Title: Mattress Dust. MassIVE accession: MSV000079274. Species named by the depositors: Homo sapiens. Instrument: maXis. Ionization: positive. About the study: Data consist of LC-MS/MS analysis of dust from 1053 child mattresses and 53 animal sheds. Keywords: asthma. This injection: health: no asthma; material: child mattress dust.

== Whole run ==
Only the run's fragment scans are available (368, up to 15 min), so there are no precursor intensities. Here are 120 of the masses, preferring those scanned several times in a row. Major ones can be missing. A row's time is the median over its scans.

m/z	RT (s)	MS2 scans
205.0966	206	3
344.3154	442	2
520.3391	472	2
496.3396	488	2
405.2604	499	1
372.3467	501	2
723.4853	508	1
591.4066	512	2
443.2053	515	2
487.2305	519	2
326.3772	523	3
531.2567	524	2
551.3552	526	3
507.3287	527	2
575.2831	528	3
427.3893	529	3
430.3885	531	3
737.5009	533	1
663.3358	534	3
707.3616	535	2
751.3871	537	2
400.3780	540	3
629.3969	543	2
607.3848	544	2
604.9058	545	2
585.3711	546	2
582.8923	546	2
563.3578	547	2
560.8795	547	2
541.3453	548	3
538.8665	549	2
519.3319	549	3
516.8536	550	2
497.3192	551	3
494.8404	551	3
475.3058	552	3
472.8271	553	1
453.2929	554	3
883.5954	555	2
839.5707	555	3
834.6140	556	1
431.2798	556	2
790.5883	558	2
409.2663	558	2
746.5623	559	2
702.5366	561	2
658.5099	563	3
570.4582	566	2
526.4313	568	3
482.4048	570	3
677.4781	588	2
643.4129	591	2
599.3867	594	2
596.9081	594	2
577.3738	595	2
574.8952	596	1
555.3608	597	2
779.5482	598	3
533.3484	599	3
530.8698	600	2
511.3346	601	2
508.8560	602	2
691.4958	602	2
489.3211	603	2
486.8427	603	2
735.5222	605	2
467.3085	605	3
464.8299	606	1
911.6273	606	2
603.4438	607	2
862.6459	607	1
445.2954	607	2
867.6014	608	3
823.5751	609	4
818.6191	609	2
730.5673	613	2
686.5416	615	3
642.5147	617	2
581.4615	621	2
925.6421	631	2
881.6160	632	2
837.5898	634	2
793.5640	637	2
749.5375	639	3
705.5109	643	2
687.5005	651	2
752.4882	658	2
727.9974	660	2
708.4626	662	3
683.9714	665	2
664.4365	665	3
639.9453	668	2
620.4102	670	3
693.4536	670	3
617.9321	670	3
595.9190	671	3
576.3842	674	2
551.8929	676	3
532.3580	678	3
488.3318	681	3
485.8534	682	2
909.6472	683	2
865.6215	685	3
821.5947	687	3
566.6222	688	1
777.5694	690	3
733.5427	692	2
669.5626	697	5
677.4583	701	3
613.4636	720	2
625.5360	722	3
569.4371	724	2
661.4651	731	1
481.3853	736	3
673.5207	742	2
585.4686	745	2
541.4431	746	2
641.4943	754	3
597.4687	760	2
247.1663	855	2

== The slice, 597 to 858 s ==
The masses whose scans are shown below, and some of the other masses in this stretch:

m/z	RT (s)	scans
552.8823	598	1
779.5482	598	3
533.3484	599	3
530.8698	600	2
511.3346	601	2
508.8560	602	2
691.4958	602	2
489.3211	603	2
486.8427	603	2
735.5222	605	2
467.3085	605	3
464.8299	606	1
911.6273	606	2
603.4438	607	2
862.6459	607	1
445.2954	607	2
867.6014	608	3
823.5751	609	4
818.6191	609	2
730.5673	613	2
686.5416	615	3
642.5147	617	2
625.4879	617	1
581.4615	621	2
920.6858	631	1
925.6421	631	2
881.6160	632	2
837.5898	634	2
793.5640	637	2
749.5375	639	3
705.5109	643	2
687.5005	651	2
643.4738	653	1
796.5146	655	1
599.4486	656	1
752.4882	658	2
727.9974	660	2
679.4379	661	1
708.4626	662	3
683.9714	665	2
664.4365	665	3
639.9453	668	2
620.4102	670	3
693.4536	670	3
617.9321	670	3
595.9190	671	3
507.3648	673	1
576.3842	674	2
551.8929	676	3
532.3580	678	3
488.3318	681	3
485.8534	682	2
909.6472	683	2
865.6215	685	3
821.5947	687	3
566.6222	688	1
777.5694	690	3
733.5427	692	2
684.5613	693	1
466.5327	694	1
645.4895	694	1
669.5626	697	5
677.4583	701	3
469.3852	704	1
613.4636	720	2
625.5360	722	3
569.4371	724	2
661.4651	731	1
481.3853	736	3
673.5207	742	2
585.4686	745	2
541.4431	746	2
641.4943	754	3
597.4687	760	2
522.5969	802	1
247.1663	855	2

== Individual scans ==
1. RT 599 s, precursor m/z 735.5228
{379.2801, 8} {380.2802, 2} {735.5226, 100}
Ion C37H76NaO12+, likely [M+Na]+ of C37H76O12; structure open. Estimated probability 0.83. Class: Organooxygen compounds. This ion alone may not settle the call.

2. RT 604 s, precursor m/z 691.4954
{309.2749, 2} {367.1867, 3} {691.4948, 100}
Ion C35H72NaO11+, likely [M+Na]+ of C35H72O11; structure open. A better scan would help confirm this. Estimated probability 0.75.
Chance of each structure for C35H72O11 [M+Na]+: CCCCCCCCCCCCCCCOCCOCCOCCOCCOCCOCCOCCOCCOCCOCCO 0.32; CCCCCCCCCCCCCOCCOCCOCCOCCOCCOCCOCCOCCOCCOCCOCC 0.06; CCCCCCCCCCCCOCC(C)OCC(C)OCC(C)OCCOCCOCCOCCOCCOCCOCCO 0.03; not listed 0.59
Fragment ions: 309.2749 C18H38NaO2+; 691.4948 C35H72NaO11+ (precursor)

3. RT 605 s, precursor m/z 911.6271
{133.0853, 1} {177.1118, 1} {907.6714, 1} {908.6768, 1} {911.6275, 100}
Ion C45H92NaO16+, likely [M+Na]+ of C45H92O16; structure open. This ion alone may not settle the call. Estimated probability 0.88.

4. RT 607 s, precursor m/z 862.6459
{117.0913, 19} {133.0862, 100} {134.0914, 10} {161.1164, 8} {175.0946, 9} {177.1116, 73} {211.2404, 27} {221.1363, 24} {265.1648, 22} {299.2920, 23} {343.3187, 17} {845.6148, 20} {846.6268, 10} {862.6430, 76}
[M+NH4]+ of C43H88O15; a weak lead is CCCCCCCCCCCCCCCOCCOCCOCCOCCOCCOCCOCCOCCOCCOCCOCCOCCOCCOCCO or something close to it. Estimated probability 0.51. Class: Organooxygen compounds.
Chance of each structure for C43H88O15 [M+NH4]+: CCCCCCCCCCCCCCCOCCOCCOCCOCCOCCOCCOCCOCCOCCOCCOCCOCCOCCOCCO 0.29; not listed 0.71
Fragment ions: 117.0913 C6H13O2+; 161.1164 C8H17O3+; 175.0946 C8H15O4+; 211.2404 C15H31+; 221.1363 C10H21O5+; 265.1648 C12H25O6+; 299.2920 C19H39O2+; 343.3187 C21H43O3+; 845.6148 C43H89O15+ (NH3 lost); 862.6430 C43H92NO15+ (precursor)

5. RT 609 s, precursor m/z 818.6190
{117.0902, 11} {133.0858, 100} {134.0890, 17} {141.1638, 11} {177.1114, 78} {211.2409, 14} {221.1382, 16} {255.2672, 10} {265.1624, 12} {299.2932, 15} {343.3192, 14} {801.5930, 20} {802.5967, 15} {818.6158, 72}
[M+NH4]+ of C41H84O14; a weak lead is CCCCCCCCCCCCCCCOCCOCCOCCOCCOCCOCCOCCOCCOCCOCCOCCOCCOCCO or something close to it. Estimated probability 0.51. Class: Organooxygen compounds.
Chance of each structure for C41H84O14 [M+NH4]+: CCCCCCCCCCCCCCCOCCOCCOCCOCCOCCOCCOCCOCCOCCOCCOCCOCCOCCO 0.38; not listed 0.62
Fragment ions: 117.0902 C6H13O2+; 141.1638 C10H21+; 211.2409 C15H31+; 221.1382 C10H21O5+; 255.2672 C17H35O+; 265.1624 C12H25O6+; 299.2932 C19H39O2+; 343.3192 C21H43O3+; 801.5930 C41H85O14+ (NH3 lost); 802.5967 C40H84NO14+ (CH4 lost); 818.6158 C41H88NO14+ (precursor)

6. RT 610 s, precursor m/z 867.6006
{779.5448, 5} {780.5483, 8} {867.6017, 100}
Comes out with scan 4, and together they fit one molecule, C43H88O15, as [M+NH4]+ there and [M+Na]+ here. The ion is then C43H88NaO15+.

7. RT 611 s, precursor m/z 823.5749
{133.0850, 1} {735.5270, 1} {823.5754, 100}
Appears at about the same time as scan 5, and the two masses fit one molecule, C41H84O14, as [M+NH4]+ there and [M+Na]+ here. That would make the ion C41H84NaO14+.

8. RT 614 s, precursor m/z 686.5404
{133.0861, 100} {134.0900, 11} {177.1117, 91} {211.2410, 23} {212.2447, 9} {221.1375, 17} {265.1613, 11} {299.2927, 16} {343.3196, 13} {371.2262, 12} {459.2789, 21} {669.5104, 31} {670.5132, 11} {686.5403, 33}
Ion C35H76NO11+, likely [M+NH4]+ of C35H72O11; structure open. A better scan would help confirm this. Estimated probability 0.77.
Chance of each structure for C35H72O11 [M+NH4]+: CCCCCCCCCCCCCCCOCCOCCOCCOCCOCCOCCOCCOCCOCCOCCO 0.33; not listed 0.67
Fragment ions: 211.2410 C15H31+; 221.1375 C10H21O5+; 299.2927 C19H39O2+; 343.3196 C21H43O3+; 371.2262 C16H35O9+; 459.2789 C20H43O11+; 669.5104 C35H73O11+ (NH3 lost); 686.5403 C35H76NO11+ (precursor)

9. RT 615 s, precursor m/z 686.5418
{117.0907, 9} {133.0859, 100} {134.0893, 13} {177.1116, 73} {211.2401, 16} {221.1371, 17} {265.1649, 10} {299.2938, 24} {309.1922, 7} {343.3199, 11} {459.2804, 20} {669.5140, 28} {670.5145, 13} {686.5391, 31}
Ion C35H76NO11+, likely [M+NH4]+ of C35H72O11; structure open. Estimated probability 0.82.
Chance of each structure for C35H72O11 [M+NH4]+: CCCCCCCCCCCCCCCOCCOCCOCCOCCOCCOCCOCCOCCOCCOCCO 0.45; not listed 0.55
Fragment ions: 117.0907 C6H13O2+; 211.2401 C15H31+; 221.1371 C10H21O5+; 265.1649 C12H25O6+; 299.2938 C19H39O2+; 309.1922 C14H29O7+; 343.3199 C21H43O3+; 459.2804 C20H43O11+; 669.5140 C35H73O11+ (NH3 lost); 686.5391 C35H76NO11+ (precursor)

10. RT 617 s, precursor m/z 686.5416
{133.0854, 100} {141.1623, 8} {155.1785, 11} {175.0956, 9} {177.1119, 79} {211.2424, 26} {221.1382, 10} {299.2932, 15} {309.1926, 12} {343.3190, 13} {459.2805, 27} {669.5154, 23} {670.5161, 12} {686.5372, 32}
Ion C35H76NO11+, likely [M+NH4]+ of C35H72O11; structure open. Estimated probability 0.88. Class: Organooxygen compounds.
Chance of each structure for C35H72O11 [M+NH4]+: CCCCCCCCCCCCCCCOCCOCCOCCOCCOCCOCCOCCOCCOCCOCCO 0.52; not listed 0.48
Fragment ions: 141.1623 C10H21+; 155.1785 C11H23+; 175.0956 C8H15O4+; 211.2424 C15H31+; 221.1382 C10H21O5+; 299.2932 C19H39O2+; 309.1926 C14H29O7+; 343.3190 C21H43O3+; 459.2805 C20H43O11+; 669.5154 C35H73O11+ (NH3 lost); 670.5161 C34H72NO11+ (CH4 lost); 686.5372 C35H76NO11+ (precursor)

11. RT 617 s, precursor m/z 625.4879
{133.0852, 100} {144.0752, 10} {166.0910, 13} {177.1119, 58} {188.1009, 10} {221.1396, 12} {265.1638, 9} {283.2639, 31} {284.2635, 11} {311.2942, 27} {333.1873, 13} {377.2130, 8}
[M+H]+ of C33H68O10; a weak lead is CCCCCCCCCCCCCCCOCCOCCOCCOCCOCCOCCOCCOCCOCCO or something close to it. Estimated probability 0.52. Class: Organooxygen compounds.
Fragment ions: 221.1396 C10H21O5+; 265.1638 C12H25O6+; 283.2639 C18H35O2+; 311.2942 C20H39O2+

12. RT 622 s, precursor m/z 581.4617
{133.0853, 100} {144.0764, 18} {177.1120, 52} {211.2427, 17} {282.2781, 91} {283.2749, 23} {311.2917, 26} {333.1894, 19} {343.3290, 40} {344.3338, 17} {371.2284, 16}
[M+H]+ of C31H64O9; a weak lead is CCCCCCCCCCCCCCCOCCOCCOCCOCCOCCOCCOCCOCCO or something close to it. Estimated probability 0.50.
Chance of each structure for C31H64O9 [M+H]+: CCCCCCCCCCCCCCCOCCOCCOCCOCCOCCOCCOCCOCCO 0.42; CC(C)CCCC(C)CCCC(C)CCOCCOCCOCCOCCOCCOCCOCCOCCO 0.06; not listed 0.52
Fragment ions: 211.2427 C15H31+; 311.2917 C20H39O2+; 371.2284 C16H35O9+

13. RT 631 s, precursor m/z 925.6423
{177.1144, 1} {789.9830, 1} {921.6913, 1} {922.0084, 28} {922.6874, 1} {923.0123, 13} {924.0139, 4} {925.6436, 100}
Tentative composition C46H94NaO16+. This ion alone may not settle the call.

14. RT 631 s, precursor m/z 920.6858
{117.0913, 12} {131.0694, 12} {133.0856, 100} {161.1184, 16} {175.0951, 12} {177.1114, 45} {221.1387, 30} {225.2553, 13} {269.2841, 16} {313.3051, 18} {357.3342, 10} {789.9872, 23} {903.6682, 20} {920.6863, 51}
Ion C46H98NO16+, likely [M+NH4]+ of C46H94O16; structure open. Estimated probability 0.81.
Chance of each structure for C46H94O16 [M+NH4]+: CCCCCCCCCCCCCCCCOCCOCCOCCOCCOCCOCCOCCOCCOCCOCCOCCOCCOCCOCCOCCO 0.22; not listed 0.78
Fragment ions: 117.0913 C6H13O2+; 131.0694 C6H11O3+; 161.1184 C8H17O3+; 175.0951 C8H15O4+; 221.1387 C10H21O5+; 225.2553 C16H33+; 269.2841 C18H37O+; 357.3342 C22H45O3+; 903.6682 C46H95O16+ (NH3 lost); 920.6863 C46H98NO16+ (precursor)

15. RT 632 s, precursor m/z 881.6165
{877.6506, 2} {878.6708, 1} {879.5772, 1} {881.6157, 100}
Tentative composition C44H90NaO15+. This ion alone may not settle the call.

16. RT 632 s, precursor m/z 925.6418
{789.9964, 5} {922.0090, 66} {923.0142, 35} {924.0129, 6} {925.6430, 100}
Comes out with scan 14, and together they fit one molecule, C46H94O16, as [M+NH4]+ there and [M+Na]+ here. The ion is then C46H94NaO16+.

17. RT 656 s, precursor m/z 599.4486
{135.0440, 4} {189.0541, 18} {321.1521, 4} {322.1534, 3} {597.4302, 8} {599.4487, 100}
Ranked ion formulas (unconfirmed): C41H59O3+ 0.22. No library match.

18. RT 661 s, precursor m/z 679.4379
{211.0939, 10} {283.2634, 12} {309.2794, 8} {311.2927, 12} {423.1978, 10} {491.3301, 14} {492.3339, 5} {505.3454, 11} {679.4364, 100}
Tentative composition C36H64NaO10+.
Fragment ions: 283.2634 C18H35O2+; 311.2927 C20H39O2+; 423.1978 C20H32NaO8+; 491.3301 C27H48NaO6+; 505.3454 C28H50NaO6+; 679.4364 C36H64NaO10+ (precursor)

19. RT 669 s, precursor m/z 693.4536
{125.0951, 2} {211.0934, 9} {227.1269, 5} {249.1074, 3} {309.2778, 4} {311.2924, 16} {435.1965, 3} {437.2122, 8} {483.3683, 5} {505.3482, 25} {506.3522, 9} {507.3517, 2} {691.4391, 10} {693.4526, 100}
Tentative composition C37H66NaO10+.
Fragment ions: 211.0934 C9H16NaO4+; 249.1074 C12H18NaO4+; 311.2924 C20H39O2+; 435.1965 C21H32NaO8+; 437.2122 C21H34NaO8+; 693.4526 C37H66NaO10+ (precursor)

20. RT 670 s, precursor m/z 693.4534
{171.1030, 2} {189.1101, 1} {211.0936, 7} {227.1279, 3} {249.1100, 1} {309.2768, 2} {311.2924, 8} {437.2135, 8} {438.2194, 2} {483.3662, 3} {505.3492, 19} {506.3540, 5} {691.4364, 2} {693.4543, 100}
Tentative composition C37H66NaO10+.
Fragment ions: 171.1030 C9H15O3+; 189.1101 C9H17O4+; 211.0936 C9H16NaO4+; 311.2924 C20H39O2+; 437.2135 C21H34NaO8+; 693.4543 C37H66NaO10+ (precursor)

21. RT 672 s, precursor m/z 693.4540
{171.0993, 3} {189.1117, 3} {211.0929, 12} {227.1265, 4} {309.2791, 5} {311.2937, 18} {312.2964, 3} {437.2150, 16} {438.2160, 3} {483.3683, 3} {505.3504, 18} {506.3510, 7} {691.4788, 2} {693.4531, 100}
Tentative composition C37H66NaO10+.
Fragment ions: 171.0993 C7H16NaO3+; 189.1117 C9H17O4+; 211.0929 C9H16NaO4+; 311.2937 C20H39O2+; 437.2150 C21H34NaO8+; 693.4531 C37H66NaO10+ (precursor)

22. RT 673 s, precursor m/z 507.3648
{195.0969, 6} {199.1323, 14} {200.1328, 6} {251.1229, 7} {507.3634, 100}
Tentative composition C28H52NaO6+. Estimated probability 0.50.
Fragment ions: 195.0969 C9H16NaO3+; 251.1229 C12H20NaO4+; 507.3634 C28H52NaO6+ (precursor)

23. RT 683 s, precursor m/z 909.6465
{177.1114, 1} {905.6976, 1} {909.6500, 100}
Ion C46H94NaO15+, likely [M+Na]+ of C46H94O15; structure open. This ion alone may not settle the call. Estimated probability 0.73.

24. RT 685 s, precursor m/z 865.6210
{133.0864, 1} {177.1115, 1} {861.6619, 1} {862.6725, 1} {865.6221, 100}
Tentative composition C44H90NaO14+. This ion alone may not settle the call. Estimated probability 0.72.

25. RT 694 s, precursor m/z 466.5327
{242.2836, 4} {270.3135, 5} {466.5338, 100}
Ion formula C32H68N+; adduct and structure open. Estimated probability 0.95. Class: Organonitrogen compounds. A better scan would help confirm this.
Fragment ions: 242.2836 C16H36N+; 270.3135 C18H40N+; 466.5338 C32H68N+ (precursor)

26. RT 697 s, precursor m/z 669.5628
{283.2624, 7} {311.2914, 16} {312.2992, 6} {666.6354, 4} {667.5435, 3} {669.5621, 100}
Ranked ion formulas (unconfirmed): C40H77O7+ 0.29; C47H73O2+ 0.14. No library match.

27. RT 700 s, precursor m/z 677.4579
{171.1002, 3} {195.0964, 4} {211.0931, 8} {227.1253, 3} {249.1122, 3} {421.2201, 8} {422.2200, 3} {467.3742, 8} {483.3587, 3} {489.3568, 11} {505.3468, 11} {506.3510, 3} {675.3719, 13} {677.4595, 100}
Ion formula C37H66NaO9+; adduct and structure open. Estimated probability 1.00. Class: Glycerolipids.
Fragment ions: 211.0931 C9H16NaO4+; 421.2201 C21H34NaO7+; 677.4595 C37H66NaO9+ (precursor)

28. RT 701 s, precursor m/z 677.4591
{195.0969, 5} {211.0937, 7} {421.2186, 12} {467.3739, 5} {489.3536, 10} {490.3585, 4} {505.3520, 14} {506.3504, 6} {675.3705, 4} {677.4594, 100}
Tentative composition C37H66NaO9+.
Fragment ions: 195.0969 C9H16NaO3+; 211.0937 C9H16NaO4+; 421.2186 C21H34NaO7+; 677.4594 C37H66NaO9+ (precursor)

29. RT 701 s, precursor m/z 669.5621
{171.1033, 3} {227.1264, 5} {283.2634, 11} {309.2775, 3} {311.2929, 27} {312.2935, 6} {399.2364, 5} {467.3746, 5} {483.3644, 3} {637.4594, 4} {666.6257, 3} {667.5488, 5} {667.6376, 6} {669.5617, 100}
Ranked ion formulas (unconfirmed): C40H77O7+ 0.35. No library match.

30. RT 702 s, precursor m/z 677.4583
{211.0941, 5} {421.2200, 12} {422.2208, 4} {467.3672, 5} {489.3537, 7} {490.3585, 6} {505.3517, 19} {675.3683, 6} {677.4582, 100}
Tentative composition C37H66NaO9+.
Fragment ions: 421.2200 C21H34NaO7+; 677.4582 C37H66NaO9+ (precursor)

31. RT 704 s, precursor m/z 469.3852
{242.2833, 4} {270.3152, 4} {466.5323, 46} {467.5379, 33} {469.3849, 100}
Ion formula C26H54NaO5+; adduct and structure open. This ion alone may not settle the call.

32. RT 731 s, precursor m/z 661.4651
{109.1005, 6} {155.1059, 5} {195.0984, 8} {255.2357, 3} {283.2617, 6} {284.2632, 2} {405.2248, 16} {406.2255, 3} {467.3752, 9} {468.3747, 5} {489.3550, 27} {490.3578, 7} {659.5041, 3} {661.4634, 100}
Tentative composition C37H66NaO8+.
Fragment ions: 195.0984 C9H16NaO3+; 283.2617 C18H35O2+; 405.2248 C21H34NaO6+; 661.4634 C37H66NaO8+ (precursor)

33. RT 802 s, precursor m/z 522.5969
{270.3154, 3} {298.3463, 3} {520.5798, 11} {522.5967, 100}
Ion formula C36H76N+; adduct and structure open.

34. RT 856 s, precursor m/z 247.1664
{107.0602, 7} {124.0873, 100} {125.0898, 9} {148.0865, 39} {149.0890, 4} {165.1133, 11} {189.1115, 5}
Tentative composition C12H19N6+. Estimated probability 0.74.
Fragment ions: 107.0602 C6H7N2+; 124.0873 C6H10N3+; 148.0865 C8H10N3+ (C4H9N3 lost); 165.1133 C8H13N4+ (C4H6N2 lost); 189.1115 C10H13N4+ (C2H6N2 lost)

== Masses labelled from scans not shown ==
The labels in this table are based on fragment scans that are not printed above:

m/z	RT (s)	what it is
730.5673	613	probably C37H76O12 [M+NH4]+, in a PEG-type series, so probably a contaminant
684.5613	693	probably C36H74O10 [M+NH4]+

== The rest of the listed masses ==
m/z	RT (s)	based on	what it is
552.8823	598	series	probably a PEG-type polymer or detergent, one of a series 44.026 Da apart in neutral mass
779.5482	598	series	probably a PEG-type polymer or detergent, one of a series 44.026 Da apart in neutral mass
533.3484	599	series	probably a PEG-type polymer or detergent, one of a series 44.026 Da apart in neutral mass
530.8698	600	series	probably a PEG-type polymer or detergent, one of a series 44.026 Da apart in neutral mass
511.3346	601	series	probably a PEG-type polymer or detergent, one of a series 44.026 Da apart in neutral mass
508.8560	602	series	probably a PEG-type polymer or detergent, one of a series 44.026 Da apart in neutral mass
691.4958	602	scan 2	probably C35H72O11 [M+Na]+, in a PEG-type series, so probably a contaminant
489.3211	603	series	probably a PEG-type polymer or detergent, one of a series 44.026 Da apart in neutral mass
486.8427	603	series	probably a PEG-type polymer or detergent, one of a series 44.026 Da apart in neutral mass
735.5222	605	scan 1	probably C37H76O12 [M+Na]+, in a PEG-type series, so probably a contaminant
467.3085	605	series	probably a PEG-type polymer or detergent, one of a series 44.026 Da apart in neutral mass
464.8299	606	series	probably a PEG-type polymer or detergent, one of a series 44.026 Da apart in neutral mass
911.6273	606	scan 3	probably C45H92O16 [M+Na]+, in a PEG-type series, so probably a contaminant
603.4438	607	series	probably a PEG-type polymer or detergent, one of a series 44.026 Da apart in neutral mass
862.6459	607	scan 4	tentatively CCCCCCCCCCCCCCCOCCOCCOCCOCCOCCOCCOCCOCCOCCOCCOCCOCCOCCOCCO or an isomer, C43H88O15 [M+NH4]+, usually a lab contaminant
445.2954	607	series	probably a PEG-type polymer or detergent, one of a series 44.026 Da apart in neutral mass
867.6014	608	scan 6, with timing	probably [M+Na]+ of the molecule that gives 862.6459 (C43H88O15), usually a lab contaminant
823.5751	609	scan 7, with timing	probably [M+Na]+ of the molecule that gives 818.6191 (C41H84O14), usually a lab contaminant
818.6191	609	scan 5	tentatively CCCCCCCCCCCCCCCOCCOCCOCCOCCOCCOCCOCCOCCOCCOCCOCCOCCOCCO or an isomer, C41H84O14 [M+NH4]+, usually a lab contaminant
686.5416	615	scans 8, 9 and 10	probably C35H72O11 [M+NH4]+, in a PEG-type series, so probably a contaminant
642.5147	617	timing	probably [M+NH4]+ of the molecule that gives 625.4879 (tentatively CCCCCCCCCCCCCCCOCCOCCOCCOCCOCCOCCOCCOCCOCCO or an isomer), usually a lab contaminant
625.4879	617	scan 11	tentatively CCCCCCCCCCCCCCCOCCOCCOCCOCCOCCOCCOCCOCCOCCO or an isomer, C33H68O10 [M+H]+, usually a lab contaminant
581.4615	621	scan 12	tentatively CCCCCCCCCCCCCCCOCCOCCOCCOCCOCCOCCOCCOCCO or an isomer, C31H64O9 [M+H]+, usually a lab contaminant
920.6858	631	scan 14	probably C46H94O16 [M+NH4]+
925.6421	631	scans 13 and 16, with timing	probably [M+Na]+ of the molecule that gives 920.6858 (C46H94O16)
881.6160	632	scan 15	tentatively C44H90NaO15+, in a PEG-type series, so probably a contaminant
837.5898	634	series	probably a PEG-type polymer or detergent, one of a series 44.026 Da apart in neutral mass
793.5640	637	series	probably a PEG-type polymer or detergent, one of a series 44.026 Da apart in neutral mass
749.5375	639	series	probably a PEG-type polymer or detergent, one of a series 44.026 Da apart in neutral mass
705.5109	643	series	probably a PEG-type polymer or detergent, one of a series 44.026 Da apart in neutral mass
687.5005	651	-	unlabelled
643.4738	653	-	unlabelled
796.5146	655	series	probably a PEG-type polymer or detergent, one of a series 44.026 Da apart in neutral mass
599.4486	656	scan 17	unlabelled
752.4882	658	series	probably a PEG-type polymer or detergent, one of a series 44.026 Da apart in neutral mass
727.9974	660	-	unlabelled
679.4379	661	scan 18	tentatively C36H64NaO10+
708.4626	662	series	probably a PEG-type polymer or detergent, one of a series 44.026 Da apart in neutral mass
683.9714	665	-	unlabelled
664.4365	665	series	probably a PEG-type polymer or detergent, one of a series 44.026 Da apart in neutral mass
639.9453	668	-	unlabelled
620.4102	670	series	probably a PEG-type polymer or detergent, one of a series 44.026 Da apart in neutral mass
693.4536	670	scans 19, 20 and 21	tentatively C37H66NaO10+
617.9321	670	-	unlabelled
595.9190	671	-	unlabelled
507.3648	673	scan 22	tentatively C28H52NaO6+
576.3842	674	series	probably a PEG-type polymer or detergent, one of a series 44.026 Da apart in neutral mass
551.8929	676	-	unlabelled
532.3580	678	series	probably a PEG-type polymer or detergent, one of a series 44.026 Da apart in neutral mass
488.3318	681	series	probably a PEG-type polymer or detergent, one of a series 44.026 Da apart in neutral mass
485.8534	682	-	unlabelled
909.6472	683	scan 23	probably C46H94O15 [M+Na]+, in a PEG-type series, so probably a contaminant
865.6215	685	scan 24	tentatively C44H90NaO14+, in a PEG-type series, so probably a contaminant
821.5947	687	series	probably a PEG-type polymer or detergent, one of a series 44.026 Da apart in neutral mass
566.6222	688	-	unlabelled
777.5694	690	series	probably a PEG-type polymer or detergent, one of a series 44.026 Da apart in neutral mass
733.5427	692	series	probably a PEG-type polymer or detergent, one of a series 44.026 Da apart in neutral mass
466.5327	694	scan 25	probably C32H68N+
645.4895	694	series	probably a PEG-type polymer or detergent, one of a series 44.026 Da apart in neutral mass
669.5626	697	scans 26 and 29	unlabelled
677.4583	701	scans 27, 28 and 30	C37H66NaO9+
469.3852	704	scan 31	probably C26H54NaO5+
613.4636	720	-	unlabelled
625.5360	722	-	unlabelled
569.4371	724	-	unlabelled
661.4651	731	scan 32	tentatively C37H66NaO8+
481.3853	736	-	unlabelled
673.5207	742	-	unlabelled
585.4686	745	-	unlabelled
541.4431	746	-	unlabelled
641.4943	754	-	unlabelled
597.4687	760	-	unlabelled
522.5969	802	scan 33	probably C36H76N+
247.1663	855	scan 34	tentatively C12H19N6+

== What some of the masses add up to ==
- At 607 s, 2 masses probably come from one molecule, tentatively CCCCCCCCCCCCCCCOCCOCCOCCOCCOCCOCCOCCOCCOCCOCCOCCOCCOCCOCCO or an isomer (C43H88O15), usually a lab contaminant: 862.6459 [M+NH4]+ and 867.6014 [M+Na]+.
- At 609 s, 2 masses probably come from one molecule, tentatively CCCCCCCCCCCCCCCOCCOCCOCCOCCOCCOCCOCCOCCOCCOCCOCCOCCOCCO or an isomer (C41H84O14), usually a lab contaminant: 818.6191 [M+NH4]+ and 823.5751 [M+Na]+.
- At 617 s, 2 masses probably come from one molecule, tentatively CCCCCCCCCCCCCCCOCCOCCOCCOCCOCCOCCOCCOCCOCCO or an isomer (C33H68O10), usually a lab contaminant: 625.4879 [M+H]+ and 642.5147 [M+NH4]+.
- At 631 s, 2 masses probably come from one molecule, C46H94O16: 920.6858 [M+NH4]+ and 925.6421 [M+Na]+.